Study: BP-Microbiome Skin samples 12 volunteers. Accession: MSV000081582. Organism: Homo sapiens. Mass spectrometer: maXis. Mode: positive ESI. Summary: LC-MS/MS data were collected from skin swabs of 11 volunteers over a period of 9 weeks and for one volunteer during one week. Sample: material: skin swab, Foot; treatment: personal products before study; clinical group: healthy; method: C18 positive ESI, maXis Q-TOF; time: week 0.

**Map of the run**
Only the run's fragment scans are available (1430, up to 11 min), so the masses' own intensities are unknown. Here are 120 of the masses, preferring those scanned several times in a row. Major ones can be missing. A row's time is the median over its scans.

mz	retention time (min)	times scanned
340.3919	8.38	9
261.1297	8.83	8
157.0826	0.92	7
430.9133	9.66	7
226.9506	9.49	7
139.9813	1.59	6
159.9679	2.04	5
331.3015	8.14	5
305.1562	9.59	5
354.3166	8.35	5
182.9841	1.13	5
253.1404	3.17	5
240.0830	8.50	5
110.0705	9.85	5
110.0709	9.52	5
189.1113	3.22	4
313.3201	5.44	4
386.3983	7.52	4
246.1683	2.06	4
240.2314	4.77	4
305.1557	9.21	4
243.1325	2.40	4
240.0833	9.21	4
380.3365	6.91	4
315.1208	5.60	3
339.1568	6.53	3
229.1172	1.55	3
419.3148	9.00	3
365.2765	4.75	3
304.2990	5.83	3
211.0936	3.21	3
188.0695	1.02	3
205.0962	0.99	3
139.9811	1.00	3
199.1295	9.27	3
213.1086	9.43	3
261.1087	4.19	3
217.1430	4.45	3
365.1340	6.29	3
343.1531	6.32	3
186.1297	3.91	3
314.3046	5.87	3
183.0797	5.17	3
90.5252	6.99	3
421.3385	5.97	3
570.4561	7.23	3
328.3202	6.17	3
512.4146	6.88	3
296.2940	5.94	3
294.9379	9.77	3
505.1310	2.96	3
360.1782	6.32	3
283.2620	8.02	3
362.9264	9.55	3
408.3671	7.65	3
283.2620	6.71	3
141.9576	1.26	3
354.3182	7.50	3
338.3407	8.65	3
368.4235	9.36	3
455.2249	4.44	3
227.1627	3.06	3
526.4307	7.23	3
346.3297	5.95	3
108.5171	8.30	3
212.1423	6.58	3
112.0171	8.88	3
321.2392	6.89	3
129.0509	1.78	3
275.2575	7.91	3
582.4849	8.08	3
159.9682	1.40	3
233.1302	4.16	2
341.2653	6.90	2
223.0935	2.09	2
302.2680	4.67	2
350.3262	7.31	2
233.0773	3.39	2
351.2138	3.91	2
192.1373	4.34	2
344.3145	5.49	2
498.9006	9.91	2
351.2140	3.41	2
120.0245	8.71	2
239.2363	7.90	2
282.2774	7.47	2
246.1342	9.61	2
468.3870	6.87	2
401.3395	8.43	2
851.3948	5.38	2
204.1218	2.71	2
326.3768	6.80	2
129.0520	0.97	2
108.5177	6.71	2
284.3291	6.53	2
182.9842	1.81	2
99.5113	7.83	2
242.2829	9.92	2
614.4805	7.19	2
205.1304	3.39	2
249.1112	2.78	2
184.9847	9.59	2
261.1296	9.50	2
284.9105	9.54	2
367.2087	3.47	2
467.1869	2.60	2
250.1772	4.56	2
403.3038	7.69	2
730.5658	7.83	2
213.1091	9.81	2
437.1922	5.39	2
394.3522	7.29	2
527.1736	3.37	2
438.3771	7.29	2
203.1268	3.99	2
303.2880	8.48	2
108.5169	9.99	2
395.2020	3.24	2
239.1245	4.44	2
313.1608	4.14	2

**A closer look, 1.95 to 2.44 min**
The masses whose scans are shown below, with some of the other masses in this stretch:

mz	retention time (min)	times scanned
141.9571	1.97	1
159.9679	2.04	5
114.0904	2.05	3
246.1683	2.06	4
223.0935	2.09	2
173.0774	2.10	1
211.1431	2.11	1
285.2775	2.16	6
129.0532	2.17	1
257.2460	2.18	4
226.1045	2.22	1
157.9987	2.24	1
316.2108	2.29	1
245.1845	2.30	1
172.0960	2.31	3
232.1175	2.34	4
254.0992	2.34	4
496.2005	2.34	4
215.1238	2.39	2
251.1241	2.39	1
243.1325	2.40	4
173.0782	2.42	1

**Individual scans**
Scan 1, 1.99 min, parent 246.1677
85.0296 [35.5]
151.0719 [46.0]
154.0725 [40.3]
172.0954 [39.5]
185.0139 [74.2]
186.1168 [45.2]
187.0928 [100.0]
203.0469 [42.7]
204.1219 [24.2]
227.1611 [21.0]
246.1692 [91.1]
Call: Tentative composition C12H24NO4+. A better scan would help confirm this. Much of the strong signal is not assigned to this ion.

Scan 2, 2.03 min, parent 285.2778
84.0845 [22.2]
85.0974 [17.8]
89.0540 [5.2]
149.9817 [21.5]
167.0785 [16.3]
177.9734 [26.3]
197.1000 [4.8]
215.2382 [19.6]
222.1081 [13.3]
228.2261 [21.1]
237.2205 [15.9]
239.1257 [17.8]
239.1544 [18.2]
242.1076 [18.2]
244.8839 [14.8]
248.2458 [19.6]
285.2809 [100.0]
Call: Tentative composition C18H37O2+. A better scan would help confirm this. Much of the strong signal is not assigned to this ion.

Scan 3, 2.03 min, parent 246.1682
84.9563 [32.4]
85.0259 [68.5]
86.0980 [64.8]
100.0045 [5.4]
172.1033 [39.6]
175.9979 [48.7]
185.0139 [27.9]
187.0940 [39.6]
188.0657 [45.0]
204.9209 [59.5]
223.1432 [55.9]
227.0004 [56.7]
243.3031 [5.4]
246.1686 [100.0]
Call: Tentative composition C12H24NO4+. A better scan would help confirm this. Much of the strong signal is not assigned to this ion.

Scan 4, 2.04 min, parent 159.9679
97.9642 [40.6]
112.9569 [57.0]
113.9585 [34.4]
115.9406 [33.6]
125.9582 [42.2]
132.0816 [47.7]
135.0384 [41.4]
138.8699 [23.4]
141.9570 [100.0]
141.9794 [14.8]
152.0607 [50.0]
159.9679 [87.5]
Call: Neutral losses: H2O to 141.9570.

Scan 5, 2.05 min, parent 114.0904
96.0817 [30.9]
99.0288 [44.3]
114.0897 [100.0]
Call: Tentative composition C6H12NO+. A better scan would help confirm this.

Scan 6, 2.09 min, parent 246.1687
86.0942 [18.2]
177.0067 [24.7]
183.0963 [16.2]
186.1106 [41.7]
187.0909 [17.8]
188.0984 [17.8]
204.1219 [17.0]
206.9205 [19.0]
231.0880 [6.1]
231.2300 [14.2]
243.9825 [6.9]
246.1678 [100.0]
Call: Tentative composition C12H24NO4+. A better scan would help confirm this.

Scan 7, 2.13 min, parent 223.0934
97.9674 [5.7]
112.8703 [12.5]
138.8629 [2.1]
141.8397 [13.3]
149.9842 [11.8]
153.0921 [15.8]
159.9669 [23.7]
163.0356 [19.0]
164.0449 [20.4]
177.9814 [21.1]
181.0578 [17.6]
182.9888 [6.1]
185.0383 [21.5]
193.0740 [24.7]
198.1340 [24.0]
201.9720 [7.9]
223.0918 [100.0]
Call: Tentative composition C10H16NaO4+. Another ion of the same compound would help confirm this.

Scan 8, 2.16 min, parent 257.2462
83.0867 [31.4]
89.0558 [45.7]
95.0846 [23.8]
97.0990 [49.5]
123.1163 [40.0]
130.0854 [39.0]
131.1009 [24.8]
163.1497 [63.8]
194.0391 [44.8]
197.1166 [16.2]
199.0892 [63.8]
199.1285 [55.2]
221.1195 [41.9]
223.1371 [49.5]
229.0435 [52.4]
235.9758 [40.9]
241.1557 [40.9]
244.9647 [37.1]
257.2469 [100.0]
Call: Tentative composition C16H33O2+. A better scan would help confirm this. Much of the strong signal is not assigned to this ion.

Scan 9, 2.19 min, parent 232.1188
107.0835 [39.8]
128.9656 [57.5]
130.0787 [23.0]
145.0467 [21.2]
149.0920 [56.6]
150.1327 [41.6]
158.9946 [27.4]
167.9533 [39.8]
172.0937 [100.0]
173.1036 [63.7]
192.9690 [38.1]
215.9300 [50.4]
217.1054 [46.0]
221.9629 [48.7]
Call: The ion is C10H18NO5+. A better scan would help confirm this. Much of the strong signal is not assigned to this ion.

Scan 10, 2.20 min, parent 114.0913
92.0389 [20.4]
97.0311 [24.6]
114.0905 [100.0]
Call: The ion is C6H12NO+.

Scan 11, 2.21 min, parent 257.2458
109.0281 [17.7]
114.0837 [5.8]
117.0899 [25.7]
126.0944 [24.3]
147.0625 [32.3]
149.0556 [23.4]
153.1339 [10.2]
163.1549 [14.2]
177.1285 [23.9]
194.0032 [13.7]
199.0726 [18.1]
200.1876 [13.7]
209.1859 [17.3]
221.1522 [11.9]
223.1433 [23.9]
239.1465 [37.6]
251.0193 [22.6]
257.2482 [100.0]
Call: Tentative composition C16H33O2+. A better scan would help confirm this. Much of the strong signal is not assigned to this ion.

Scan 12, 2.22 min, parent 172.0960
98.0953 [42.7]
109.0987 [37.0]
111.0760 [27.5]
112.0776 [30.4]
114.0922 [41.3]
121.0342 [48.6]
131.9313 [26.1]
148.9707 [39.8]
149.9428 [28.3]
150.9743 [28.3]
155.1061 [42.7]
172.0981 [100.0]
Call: Tentative composition C8H14NO3+. Another ion of the same compound would help confirm this. Much of the strong signal is not assigned to this ion.

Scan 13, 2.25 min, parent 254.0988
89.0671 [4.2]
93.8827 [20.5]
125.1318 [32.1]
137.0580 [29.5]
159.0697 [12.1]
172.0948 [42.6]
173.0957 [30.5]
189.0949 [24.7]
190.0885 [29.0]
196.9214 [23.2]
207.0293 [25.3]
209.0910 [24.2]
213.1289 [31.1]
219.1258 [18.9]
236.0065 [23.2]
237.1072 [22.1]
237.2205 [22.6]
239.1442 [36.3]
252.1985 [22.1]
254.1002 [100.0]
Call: Tentative composition C10H17NNaO5+. Another ion of the same compound would help confirm this. Much of the strong signal is not assigned to this ion.

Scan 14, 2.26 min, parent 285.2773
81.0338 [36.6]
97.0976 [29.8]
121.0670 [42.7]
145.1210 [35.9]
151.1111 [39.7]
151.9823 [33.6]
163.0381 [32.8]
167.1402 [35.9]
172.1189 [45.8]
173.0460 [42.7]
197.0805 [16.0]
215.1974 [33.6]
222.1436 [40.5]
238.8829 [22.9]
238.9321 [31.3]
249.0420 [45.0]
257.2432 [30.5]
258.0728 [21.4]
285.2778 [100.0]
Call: Tentative composition C18H37O2+. A better scan would help confirm this. Much of the strong signal is not assigned to this ion.

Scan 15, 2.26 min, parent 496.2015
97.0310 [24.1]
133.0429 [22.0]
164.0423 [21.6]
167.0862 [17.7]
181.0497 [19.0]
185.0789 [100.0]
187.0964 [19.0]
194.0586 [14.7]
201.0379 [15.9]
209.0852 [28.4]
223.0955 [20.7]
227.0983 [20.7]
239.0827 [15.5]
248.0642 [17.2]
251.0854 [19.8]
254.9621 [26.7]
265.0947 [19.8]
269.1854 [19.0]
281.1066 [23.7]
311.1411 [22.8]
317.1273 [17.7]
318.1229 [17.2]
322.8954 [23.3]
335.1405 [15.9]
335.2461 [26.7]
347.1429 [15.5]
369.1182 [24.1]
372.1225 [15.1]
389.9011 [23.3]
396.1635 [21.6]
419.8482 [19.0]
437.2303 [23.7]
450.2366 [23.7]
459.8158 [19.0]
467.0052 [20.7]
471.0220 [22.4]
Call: Tentative composition C20H34NO13+. A better scan would help confirm this.

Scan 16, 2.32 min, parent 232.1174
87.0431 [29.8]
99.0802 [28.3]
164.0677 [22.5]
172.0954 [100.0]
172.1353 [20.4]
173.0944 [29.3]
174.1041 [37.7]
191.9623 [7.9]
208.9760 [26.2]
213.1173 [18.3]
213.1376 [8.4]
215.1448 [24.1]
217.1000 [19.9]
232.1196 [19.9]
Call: The ion is C10H18NO5+. A better scan would help confirm this.
Assigned peaks: 87.0431 C4H7O2+ | 99.0802 C6H11O+ | 172.0954 C8H14NO3+ loss of C2H4O2 | 232.1196 C10H18NO5+ (precursor)

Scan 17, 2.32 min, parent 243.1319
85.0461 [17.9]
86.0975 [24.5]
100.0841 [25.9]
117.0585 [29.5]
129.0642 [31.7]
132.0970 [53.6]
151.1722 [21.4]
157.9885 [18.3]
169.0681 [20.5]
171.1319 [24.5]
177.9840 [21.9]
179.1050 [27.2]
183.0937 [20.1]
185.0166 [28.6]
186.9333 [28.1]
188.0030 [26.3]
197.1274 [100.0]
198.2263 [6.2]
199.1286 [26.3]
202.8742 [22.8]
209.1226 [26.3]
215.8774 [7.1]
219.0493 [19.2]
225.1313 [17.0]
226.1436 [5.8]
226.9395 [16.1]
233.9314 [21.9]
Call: The ion is C11H19N2O4+. A better scan would help confirm this. Much of the strong signal is not assigned to this ion.

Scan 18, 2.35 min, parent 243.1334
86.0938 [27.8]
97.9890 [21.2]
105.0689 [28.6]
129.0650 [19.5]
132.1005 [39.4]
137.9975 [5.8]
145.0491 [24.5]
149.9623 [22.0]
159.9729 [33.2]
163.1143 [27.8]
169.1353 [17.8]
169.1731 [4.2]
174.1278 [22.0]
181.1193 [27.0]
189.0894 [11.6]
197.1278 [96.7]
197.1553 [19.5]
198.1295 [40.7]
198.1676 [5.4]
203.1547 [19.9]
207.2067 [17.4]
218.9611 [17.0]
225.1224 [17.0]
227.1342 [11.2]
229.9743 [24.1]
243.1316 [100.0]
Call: Likely formula C11H18N2O4 ([M+H]+, ion C11H19N2O4+).

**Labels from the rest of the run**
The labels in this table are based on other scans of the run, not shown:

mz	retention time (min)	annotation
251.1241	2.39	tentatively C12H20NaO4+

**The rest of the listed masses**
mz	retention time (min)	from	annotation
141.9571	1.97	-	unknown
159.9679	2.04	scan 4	unknown
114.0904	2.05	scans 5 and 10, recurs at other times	tentatively C6H12NO+ (perhaps background, or a peak's tail)
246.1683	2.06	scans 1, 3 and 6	tentatively C12H24NO4+ (the spectrum may be mixed)
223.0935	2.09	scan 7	tentatively C10H16NaO4+
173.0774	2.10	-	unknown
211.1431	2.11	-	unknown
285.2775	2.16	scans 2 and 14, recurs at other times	tentatively C18H37O2+ (the spectrum may be mixed) (perhaps background, or a peak's tail)
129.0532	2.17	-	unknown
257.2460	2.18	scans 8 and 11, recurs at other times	tentatively C16H33O2+ (the spectrum may be mixed) (perhaps background, or a peak's tail)
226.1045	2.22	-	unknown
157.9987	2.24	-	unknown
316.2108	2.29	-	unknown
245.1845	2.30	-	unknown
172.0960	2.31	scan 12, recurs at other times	tentatively C8H14NO3+ (the spectrum may be mixed) (perhaps background, or a peak's tail)
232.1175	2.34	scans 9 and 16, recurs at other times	probably C10H18NO5+ (the spectrum may be mixed) (perhaps background, or a peak's tail)
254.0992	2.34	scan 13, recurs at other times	tentatively C10H17NNaO5+ (the spectrum may be mixed) (perhaps background, or a peak's tail)
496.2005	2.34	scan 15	tentatively C20H34NO13+
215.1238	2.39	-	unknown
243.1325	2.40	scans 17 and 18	probably C11H18N2O4 [M+H]+
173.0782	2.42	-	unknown